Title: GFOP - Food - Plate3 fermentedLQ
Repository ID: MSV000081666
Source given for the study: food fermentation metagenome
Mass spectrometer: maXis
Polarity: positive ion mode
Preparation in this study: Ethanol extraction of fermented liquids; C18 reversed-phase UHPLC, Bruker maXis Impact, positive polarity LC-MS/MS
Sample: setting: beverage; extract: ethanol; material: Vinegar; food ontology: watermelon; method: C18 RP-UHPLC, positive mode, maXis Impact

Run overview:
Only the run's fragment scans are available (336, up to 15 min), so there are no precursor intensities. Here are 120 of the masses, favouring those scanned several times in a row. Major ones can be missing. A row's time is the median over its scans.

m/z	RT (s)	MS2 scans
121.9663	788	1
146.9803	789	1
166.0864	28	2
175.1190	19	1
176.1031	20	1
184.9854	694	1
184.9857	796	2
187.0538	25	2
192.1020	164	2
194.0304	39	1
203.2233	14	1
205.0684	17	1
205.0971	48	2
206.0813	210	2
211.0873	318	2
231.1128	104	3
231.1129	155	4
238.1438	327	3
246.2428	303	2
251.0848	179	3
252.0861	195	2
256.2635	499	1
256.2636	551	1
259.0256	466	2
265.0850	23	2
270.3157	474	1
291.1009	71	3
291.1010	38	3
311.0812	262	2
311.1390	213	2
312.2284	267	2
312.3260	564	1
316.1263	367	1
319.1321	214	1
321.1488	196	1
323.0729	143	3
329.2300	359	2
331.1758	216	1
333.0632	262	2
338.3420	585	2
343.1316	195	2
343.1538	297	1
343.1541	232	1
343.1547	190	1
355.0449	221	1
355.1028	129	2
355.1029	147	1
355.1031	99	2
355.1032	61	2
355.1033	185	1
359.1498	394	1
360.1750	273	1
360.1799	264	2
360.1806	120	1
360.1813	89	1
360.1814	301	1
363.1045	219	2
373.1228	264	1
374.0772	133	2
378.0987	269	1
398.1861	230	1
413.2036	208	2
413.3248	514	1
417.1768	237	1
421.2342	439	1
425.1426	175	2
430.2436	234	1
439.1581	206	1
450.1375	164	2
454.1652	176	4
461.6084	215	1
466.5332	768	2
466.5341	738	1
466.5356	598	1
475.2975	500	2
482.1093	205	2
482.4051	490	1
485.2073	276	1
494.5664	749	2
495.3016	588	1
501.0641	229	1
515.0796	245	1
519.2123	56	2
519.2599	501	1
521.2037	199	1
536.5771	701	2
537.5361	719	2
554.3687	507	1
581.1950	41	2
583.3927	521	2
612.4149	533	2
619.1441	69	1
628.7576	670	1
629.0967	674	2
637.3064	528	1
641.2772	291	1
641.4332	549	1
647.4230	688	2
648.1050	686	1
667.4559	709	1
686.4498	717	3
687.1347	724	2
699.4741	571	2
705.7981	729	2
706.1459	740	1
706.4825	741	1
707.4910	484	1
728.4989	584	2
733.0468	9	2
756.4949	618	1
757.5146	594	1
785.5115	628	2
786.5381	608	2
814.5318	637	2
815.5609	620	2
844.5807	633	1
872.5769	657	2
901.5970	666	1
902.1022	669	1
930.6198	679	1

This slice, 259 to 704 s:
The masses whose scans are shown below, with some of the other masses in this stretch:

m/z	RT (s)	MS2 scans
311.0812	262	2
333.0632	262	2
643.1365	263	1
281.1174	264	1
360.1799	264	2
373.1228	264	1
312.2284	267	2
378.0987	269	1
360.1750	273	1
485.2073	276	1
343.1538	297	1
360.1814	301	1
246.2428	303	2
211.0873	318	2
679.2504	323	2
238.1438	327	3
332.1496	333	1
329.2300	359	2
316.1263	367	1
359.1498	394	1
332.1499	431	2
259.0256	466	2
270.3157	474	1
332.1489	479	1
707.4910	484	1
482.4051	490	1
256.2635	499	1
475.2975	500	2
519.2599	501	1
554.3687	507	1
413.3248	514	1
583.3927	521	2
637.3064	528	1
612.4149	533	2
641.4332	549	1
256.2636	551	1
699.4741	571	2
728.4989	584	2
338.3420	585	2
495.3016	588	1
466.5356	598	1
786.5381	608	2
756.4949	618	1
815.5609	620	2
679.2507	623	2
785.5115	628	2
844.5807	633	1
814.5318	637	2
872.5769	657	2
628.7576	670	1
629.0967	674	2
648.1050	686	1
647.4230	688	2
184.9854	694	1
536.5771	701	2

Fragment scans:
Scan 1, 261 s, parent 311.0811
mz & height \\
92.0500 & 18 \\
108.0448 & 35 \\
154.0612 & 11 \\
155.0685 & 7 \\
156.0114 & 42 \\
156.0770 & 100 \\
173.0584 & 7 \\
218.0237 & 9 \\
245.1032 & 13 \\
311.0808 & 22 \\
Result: [M+H]+ of C12H14N4O4S, probably Sulfadimethoxine, COc1cc(NS(=O)(=O)c2ccc(N)cc2)nc(OC)n1. Confidence 0.79. Class: Benzene and substituted derivatives.
Structure candidates for C12H14N4O4S [M+H]+, most likely first: 79% Sulfadimethoxine, COc1cc(NS(=O)(=O)c2ccc(N)cc2)nc(OC)n1; 9% sulphamoprine, COc1cc(OC)nc(NS(=O)(=O)c2ccc(N)cc2)n1; 5% Sulfadoxine, COc1ncnc(NS(=O)(=O)c2ccc(N)cc2)c1OC; 7% none of these
Peak formulas, by exact mass: 92.0500 C6H6N+ (piece *c1ccc(N)cc1); 108.0448 C6H6NO+; 154.0612 C6H8N3O2+ (piece *Nc1cc(OC)nc(OC)n1); 156.0114 C6H6NO2S+ (piece *S(=O)(=O)c1ccc(N)cc1); 156.0770 C6H10N3O2+ (piece *Nc1cc(OC)nc(OC)n1); 218.0237 C6H8N3O4S+ (piece *S(=O)(=O)Nc1cc(OC)nc(OC)n1); 245.1032 C12H13N4O2+ (H2O2S lost); 311.0808 precursor

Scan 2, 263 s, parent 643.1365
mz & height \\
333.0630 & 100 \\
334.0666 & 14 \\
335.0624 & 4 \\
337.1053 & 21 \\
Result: Comes out with scan 1, and the two masses fit one molecule, C12H14N4O4S, as [M+H]+ there and [2M+Na]+ here. So this ion is probably C24H28N8NaO8S2+.

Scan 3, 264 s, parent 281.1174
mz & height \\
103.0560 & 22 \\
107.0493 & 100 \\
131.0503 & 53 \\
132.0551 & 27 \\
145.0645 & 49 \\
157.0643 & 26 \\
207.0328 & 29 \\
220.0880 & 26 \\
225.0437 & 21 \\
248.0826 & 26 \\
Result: Small ions: 132.0551 C7H6N3+, 107.0493 C7H7O+.

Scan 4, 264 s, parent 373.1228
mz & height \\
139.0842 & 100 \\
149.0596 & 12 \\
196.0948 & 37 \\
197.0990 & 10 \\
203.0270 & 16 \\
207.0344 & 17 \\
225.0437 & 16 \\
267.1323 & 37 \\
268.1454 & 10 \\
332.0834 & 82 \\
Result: No annotation.

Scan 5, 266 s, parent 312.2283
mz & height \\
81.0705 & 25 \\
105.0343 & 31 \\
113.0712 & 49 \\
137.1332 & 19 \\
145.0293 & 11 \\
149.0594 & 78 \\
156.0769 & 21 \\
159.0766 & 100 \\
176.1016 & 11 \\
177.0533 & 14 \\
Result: Ion formula C16H30N3O3+; adduct and structure open. Confidence 0.93.
Peak formulas, by exact mass: 81.0705 C6H9+; 105.0343 C7H5O+; 113.0712 C5H9N2O+; 137.1332 C10H17+; 145.0293 C9H5O2+; 149.0594 C9H9O2+; 156.0769 C6H10N3O2+; 159.0766 C6H11N2O3+

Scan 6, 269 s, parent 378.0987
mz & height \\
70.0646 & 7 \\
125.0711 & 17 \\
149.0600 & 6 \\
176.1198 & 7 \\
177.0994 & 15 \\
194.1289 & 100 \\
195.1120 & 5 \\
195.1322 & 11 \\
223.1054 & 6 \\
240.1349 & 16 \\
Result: Small ions: 125.0711 C6H9N2O+, 70.0646 C4H8N+.

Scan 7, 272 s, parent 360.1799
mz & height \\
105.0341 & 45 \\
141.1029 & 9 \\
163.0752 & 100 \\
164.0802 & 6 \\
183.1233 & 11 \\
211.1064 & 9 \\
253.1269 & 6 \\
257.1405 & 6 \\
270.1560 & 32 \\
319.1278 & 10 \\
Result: Ion formula C20H26NO5+; adduct and structure open. Confidence 0.93.
Peak formulas, by exact mass: 105.0341 C7H5O+; 163.0752 C10H11O2+

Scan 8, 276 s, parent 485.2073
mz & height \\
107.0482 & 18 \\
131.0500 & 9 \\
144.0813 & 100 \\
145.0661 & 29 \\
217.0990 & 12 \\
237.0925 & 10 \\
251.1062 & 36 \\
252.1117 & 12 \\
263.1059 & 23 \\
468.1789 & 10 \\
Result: Small ions: 144.0813 C10H10N+.

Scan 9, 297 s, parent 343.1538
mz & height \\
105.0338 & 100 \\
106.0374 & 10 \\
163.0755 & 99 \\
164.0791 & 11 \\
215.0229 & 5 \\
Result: [M+H]+ of C20H22O5; probably Di(propylene glycol) dibenzoate, CC(COCC(C)OC(=O)c1ccccc1)OC(=O)c1ccccc1 or a near isomer. Confidence 0.84.
Structure candidates for C20H22O5 [M+H]+, most likely first: 30% Di(propylene glycol) dibenzoate, CC(COCC(C)OC(=O)c1ccccc1)OC(=O)c1ccccc1; 11% 2-(2-benzoyloxypropoxy)propyl benzoate, CC(COC(=O)c1ccccc1)OCC(C)OC(=O)c1ccccc1; 10% 3-(3-benzoyloxypropoxy)propyl benzoate, O=C(OCCCOCCCOC(=O)c1ccccc1)c1ccccc1; 9% 2-(1-benzoyloxypropan-2-yloxy)propyl benzoate, CC(COC(=O)c1ccccc1)OC(C)COC(=O)c1ccccc1; 40% none of these
Peak formulas, by exact mass: 105.0338 C7H5O+; 163.0755 C10H11O2+

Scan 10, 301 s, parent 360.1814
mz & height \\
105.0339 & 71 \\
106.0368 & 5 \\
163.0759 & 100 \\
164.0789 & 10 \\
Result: Appears at about the same time as scan 9, and together they fit one molecule, C20H22O5, as [M+H]+ there and [M+NH4]+ here. [M+NH4]+ of C20H22O5; probably Di(propylene glycol) dibenzoate, CC(COCC(C)OC(=O)c1ccccc1)OC(=O)c1ccccc1 or a near isomer. Confidence 0.83. Class: Benzene and substituted derivatives.
Structure candidates for C20H22O5 [M+NH4]+, most likely first: 31% Di(propylene glycol) dibenzoate, CC(COCC(C)OC(=O)c1ccccc1)OC(=O)c1ccccc1; 14% 2-(2-benzoyloxypropoxy)propyl benzoate, CC(COC(=O)c1ccccc1)OCC(C)OC(=O)c1ccccc1; 6% 2-(1-benzoyloxypropan-2-yloxy)propyl benzoate, CC(COC(=O)c1ccccc1)OC(C)COC(=O)c1ccccc1; 4% 3-(3-benzoyloxypropoxy)propyl benzoate, O=C(OCCCOCCCOC(=O)c1ccccc1)c1ccccc1; 45% none of these
Peak formulas, by exact mass: 105.0339 C7H5O+; 163.0759 C10H11O2+

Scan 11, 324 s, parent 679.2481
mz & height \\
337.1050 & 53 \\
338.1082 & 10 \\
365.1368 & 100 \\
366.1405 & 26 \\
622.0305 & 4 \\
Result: Candidate ion formulas, none certain: C33H40N2NaO12+ 0.23.

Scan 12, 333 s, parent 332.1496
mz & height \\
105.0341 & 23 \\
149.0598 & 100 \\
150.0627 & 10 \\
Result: Diethylene glycol dibenzoate, O=C(OCCOCCOC(=O)c1ccccc1)c1ccccc1; C18H18O5, [M+NH4]+. No standard was run. Confidence 0.97. Class: Benzene and substituted derivatives.
Structure candidates for C18H18O5 [M+NH4]+, most likely first: 97% Diethylene glycol dibenzoate, O=C(OCCOCCOC(=O)c1ccccc1)c1ccccc1; 3% none of these
Peak formulas, by exact mass: 105.0341 C7H5O+ benzoyl; 149.0598 C9H9O2+ (piece *CCOC(=O)c1ccccc1)

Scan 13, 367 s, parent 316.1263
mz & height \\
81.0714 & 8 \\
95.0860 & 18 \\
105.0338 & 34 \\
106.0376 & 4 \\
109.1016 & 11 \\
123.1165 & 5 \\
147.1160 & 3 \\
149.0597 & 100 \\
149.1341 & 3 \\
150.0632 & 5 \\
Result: [M+H]+ of C18H18O5; best candidate, uncertain: Diethylene glycol dibenzoate, O=C(OCCOCCOC(=O)c1ccccc1)c1ccccc1. What was isolated is the M+1 isotope of that ion. Confidence 0.66.

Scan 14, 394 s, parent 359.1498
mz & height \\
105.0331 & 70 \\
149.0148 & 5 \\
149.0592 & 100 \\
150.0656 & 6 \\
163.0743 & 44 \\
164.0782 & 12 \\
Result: [M+H]+ of C20H22O6, probably Triethylene glycol dibenzoate, O=C(OCCOCCOCCOC(=O)c1ccccc1)c1ccccc1. Confidence 0.86.
Structure candidates for C20H22O6 [M+H]+, most likely first: 86% Triethylene glycol dibenzoate, O=C(OCCOCCOCCOC(=O)c1ccccc1)c1ccccc1; 14% none of these
Peak formulas, by exact mass: 105.0331 C7H5O+ benzoyl; 149.0592 C9H9O2+ (piece *CCOC(=O)c1ccccc1)

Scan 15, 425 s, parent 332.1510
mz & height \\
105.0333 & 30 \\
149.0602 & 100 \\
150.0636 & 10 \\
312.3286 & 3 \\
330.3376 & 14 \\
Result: Diethylene glycol dibenzoate, O=C(OCCOCCOC(=O)c1ccccc1)c1ccccc1; C18H18O5, [M+NH4]+. No standard was run. Confidence 0.96. Class: Benzene and substituted derivatives.
Structure candidates for C18H18O5 [M+NH4]+, most likely first: 96% Diethylene glycol dibenzoate, O=C(OCCOCCOC(=O)c1ccccc1)c1ccccc1; 4% none of these
Peak formulas, by exact mass: 105.0333 C7H5O+ benzoyl; 149.0602 C9H9O2+ (piece *CCOC(=O)c1ccccc1)

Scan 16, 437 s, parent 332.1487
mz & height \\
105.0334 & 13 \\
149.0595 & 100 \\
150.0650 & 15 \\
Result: Diethylene glycol dibenzoate, O=C(OCCOCCOC(=O)c1ccccc1)c1ccccc1; C18H18O5, [M+NH4]+. No standard was run. Confidence 0.97. Class: Benzene and substituted derivatives.
Structure candidates for C18H18O5 [M+NH4]+, most likely first: 97% Diethylene glycol dibenzoate, O=C(OCCOCCOC(=O)c1ccccc1)c1ccccc1; 3% none of these
Peak formulas, by exact mass: 105.0334 C7H5O+ benzoyl; 149.0595 C9H9O2+ (piece *CCOC(=O)c1ccccc1)

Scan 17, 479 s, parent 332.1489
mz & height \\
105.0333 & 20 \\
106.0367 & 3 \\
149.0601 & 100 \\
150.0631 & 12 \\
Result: Diethylene glycol dibenzoate, O=C(OCCOCCOC(=O)c1ccccc1)c1ccccc1; C18H18O5, [M+NH4]+. No standard was run. Confidence 0.97.
Structure candidates for C18H18O5 [M+NH4]+, most likely first: 97% Diethylene glycol dibenzoate, O=C(OCCOCCOC(=O)c1ccccc1)c1ccccc1; 3% none of these
Peak formulas, by exact mass: 105.0333 C7H5O+ benzoyl; 149.0601 C9H9O2+ (piece *CCOC(=O)c1ccccc1)

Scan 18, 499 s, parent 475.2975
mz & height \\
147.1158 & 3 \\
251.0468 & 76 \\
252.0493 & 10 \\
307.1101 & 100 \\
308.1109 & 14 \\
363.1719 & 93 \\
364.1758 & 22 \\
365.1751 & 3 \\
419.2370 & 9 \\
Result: Likely formula C28H43O4P ([M+H]+, ion C28H44O4P+). Confidence 0.90. Class: Organic phosphoric acids and derivatives.
Peak formulas, by exact mass: 251.0468 C12H12O4P+; 307.1101 C16H20O4P+; 363.1719 C20H28O4P+; 419.2370 C24H36O4P+ (C4H8 lost)

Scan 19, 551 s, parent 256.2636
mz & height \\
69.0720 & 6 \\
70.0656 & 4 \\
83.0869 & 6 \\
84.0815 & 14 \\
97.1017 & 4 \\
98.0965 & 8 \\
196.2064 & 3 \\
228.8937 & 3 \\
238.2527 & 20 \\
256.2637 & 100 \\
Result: Likely formula C16H33NO ([M+H]+, ion C16H34NO+). Confidence 0.97.
Peak formulas, by exact mass: 70.0656 C4H8N+; 84.0815 C5H10N+; 97.1017 C7H13+; 98.0965 C6H12N+; 196.2064 C13H26N+ (C3H8O lost); 238.2527 C16H32N+ (H2O lost); 256.2637 precursor

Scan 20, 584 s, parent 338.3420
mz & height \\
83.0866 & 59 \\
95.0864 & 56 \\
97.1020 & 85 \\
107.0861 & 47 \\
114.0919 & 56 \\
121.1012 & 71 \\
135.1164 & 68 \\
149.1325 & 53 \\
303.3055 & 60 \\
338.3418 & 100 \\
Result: C22H43NO, seen as [M+H]+: FA 22:1 amide.
Peak formulas, by exact mass: 83.0866 C6H11+; 95.0864 C7H11+; 97.1020 C7H13+; 107.0861 C8H11+; 114.0919 C6H12NO+; 121.1012 C9H13+; 135.1164 C10H15+; 149.1325 C11H17+; 303.3055 C22H39+ (H2O + NH3 lost); 338.3418 precursor

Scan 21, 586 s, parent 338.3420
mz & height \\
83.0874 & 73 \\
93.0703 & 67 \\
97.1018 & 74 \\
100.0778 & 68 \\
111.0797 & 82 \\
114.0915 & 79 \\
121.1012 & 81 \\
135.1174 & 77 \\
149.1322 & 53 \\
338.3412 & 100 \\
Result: Likely formula C22H43NO ([M+H]+, ion C22H44NO+). Confidence 0.95. Class: Fatty Acyls.
Peak formulas, by exact mass: 93.0703 C7H9+; 97.1018 C7H13+; 111.0797 C7H11O+; 114.0915 C6H12NO+; 121.1012 C9H13+; 135.1174 C10H15+; 149.1322 C11H17+; 338.3412 precursor

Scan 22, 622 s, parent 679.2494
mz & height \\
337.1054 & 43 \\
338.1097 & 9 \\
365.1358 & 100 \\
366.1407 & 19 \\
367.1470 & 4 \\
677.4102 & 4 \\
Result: Candidate ion formulas, none certain: C27H43N4O14S+ 0.15.

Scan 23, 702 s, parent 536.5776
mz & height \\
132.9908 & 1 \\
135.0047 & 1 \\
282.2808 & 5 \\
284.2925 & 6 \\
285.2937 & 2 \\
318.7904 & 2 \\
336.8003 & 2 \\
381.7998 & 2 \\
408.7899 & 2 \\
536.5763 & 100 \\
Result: Ion formula probably C36H74NO+.

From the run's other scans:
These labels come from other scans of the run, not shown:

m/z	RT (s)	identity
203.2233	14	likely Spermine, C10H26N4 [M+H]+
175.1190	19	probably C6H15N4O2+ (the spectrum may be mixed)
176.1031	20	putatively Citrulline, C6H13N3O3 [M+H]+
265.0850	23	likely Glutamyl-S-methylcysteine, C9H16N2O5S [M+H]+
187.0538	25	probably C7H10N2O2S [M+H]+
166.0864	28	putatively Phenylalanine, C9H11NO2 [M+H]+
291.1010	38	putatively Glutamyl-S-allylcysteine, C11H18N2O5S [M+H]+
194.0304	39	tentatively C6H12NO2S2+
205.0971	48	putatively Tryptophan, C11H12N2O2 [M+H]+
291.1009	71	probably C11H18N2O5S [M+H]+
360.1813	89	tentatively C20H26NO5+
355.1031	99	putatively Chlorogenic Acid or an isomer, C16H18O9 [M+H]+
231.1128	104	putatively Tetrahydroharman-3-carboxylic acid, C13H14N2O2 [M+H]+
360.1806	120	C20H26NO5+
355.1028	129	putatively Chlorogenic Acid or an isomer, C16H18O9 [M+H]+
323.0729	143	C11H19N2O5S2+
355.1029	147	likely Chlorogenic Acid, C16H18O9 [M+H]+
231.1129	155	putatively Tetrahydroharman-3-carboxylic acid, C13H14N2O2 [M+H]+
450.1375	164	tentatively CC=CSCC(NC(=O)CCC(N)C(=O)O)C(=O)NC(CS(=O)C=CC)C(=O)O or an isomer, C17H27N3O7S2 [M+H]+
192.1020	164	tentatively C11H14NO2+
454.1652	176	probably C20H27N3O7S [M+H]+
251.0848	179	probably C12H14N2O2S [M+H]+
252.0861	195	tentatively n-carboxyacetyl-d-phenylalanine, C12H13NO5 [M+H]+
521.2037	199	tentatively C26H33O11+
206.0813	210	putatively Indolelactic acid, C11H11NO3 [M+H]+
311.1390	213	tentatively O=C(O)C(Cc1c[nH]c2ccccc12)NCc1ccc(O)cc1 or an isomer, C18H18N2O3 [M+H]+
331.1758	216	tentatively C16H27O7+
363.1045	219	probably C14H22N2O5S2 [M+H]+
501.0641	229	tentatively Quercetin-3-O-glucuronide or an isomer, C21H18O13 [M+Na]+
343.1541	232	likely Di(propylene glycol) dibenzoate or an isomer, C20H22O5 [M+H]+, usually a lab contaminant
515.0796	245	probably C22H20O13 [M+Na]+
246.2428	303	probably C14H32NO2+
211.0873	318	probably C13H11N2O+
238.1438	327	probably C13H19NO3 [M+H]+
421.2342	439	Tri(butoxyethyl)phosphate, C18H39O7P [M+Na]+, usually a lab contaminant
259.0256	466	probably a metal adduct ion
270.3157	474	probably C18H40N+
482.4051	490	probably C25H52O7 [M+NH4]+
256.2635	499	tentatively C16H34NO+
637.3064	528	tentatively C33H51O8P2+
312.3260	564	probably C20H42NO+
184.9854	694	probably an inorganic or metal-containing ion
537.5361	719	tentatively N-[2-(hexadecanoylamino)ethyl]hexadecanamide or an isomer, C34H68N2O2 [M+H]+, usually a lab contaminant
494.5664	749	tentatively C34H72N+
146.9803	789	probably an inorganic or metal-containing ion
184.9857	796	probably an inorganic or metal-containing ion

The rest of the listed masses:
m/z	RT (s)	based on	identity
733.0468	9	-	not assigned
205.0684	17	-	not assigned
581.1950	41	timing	probably [2M+H]+ of the molecule that gives 291.1010 (putatively Glutamyl-S-allylcysteine)
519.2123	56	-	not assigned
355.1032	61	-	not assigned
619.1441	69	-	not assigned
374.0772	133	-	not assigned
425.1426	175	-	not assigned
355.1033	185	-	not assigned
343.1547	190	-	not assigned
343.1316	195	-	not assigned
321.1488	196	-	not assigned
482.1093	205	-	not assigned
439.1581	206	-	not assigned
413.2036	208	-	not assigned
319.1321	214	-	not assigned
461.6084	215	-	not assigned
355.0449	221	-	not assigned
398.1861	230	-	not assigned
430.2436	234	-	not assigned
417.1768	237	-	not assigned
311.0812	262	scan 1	likely Sulfadimethoxine, C12H14N4O4S [M+H]+, often an added standard
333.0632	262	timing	probably [M+Na]+ of the molecule that gives 311.0812 (likely Sulfadimethoxine), often an added standard
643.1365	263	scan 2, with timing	probably [2M+Na]+ of the molecule that gives 311.0812 (likely Sulfadimethoxine), often an added standard
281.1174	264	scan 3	not assigned
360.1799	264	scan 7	C20H26NO5+
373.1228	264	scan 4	not assigned
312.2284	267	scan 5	C16H30N3O3+
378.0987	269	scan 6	not assigned
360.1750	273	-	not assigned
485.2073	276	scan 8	not assigned
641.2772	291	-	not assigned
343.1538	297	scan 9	likely Di(propylene glycol) dibenzoate or an isomer, C20H22O5 [M+H]+, usually a lab contaminant
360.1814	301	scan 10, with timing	probably [M+NH4]+ of the molecule that gives 343.1538 (likely Di(propylene glycol) dibenzoate or an isomer), usually a lab contaminant
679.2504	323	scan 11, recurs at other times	not assigned (perhaps background, or a peak's tail)
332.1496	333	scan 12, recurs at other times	Diethylene glycol dibenzoate, C18H18O5 [M+NH4]+, usually a lab contaminant (perhaps background, or a peak's tail)
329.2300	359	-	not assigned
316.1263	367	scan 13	perhaps an isotope peak of C18H19O5+
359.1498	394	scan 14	likely Triethylene glycol dibenzoate, C20H22O6 [M+H]+, usually a lab contaminant
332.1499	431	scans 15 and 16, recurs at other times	Diethylene glycol dibenzoate, C18H18O5 [M+NH4]+, usually a lab contaminant (perhaps background, or a peak's tail)
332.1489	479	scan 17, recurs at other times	Diethylene glycol dibenzoate, C18H18O5 [M+NH4]+, usually a lab contaminant (perhaps background, or a peak's tail)
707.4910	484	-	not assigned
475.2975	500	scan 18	probably C28H43O4P [M+H]+
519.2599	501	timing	probably [M+2Na-H]+ of the molecule that gives 475.2975 (C28H43O4P)
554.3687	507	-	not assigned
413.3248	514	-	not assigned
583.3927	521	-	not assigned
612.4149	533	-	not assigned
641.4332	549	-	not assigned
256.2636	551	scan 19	probably C16H33NO [M+H]+
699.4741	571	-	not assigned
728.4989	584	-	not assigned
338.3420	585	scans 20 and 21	putatively FA 22:1 amide, C22H43NO [M+H]+, usually a lab contaminant
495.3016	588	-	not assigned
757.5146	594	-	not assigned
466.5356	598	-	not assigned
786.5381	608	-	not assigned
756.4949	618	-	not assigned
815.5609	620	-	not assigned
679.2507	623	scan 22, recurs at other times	not assigned (perhaps background, or a peak's tail)
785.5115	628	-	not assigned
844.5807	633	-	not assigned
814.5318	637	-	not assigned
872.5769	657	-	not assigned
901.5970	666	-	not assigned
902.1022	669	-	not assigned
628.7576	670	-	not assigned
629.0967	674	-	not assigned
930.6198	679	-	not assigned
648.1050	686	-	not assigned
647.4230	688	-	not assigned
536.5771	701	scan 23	tentatively C36H74NO+
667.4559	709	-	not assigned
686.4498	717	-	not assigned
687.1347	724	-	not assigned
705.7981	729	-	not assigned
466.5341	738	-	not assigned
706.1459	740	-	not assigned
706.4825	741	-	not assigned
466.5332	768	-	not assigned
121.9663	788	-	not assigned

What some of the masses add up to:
- At 38 s, 2 masses probably come from one molecule, putatively Glutamyl-S-allylcysteine (C11H18N2O5S): 291.1010 [M+H]+ and 581.1950 [2M+H]+.
- At 262 s, 3 masses probably come from one molecule, likely Sulfadimethoxine (C12H14N4O4S), often an added standard: 311.0812 [M+H]+, 333.0632 [M+Na]+ and 643.1365 [2M+Na]+.
- At 297 s, 2 masses probably come from one molecule, likely Di(propylene glycol) dibenzoate or an isomer (C20H22O5), usually a lab contaminant: 343.1538 [M+H]+ and 360.1814 [M+NH4]+.
- At 500 s, 2 masses probably come from one molecule, C28H43O4P: 475.2975 [M+H]+ and 519.2599 [M+2Na-H]+.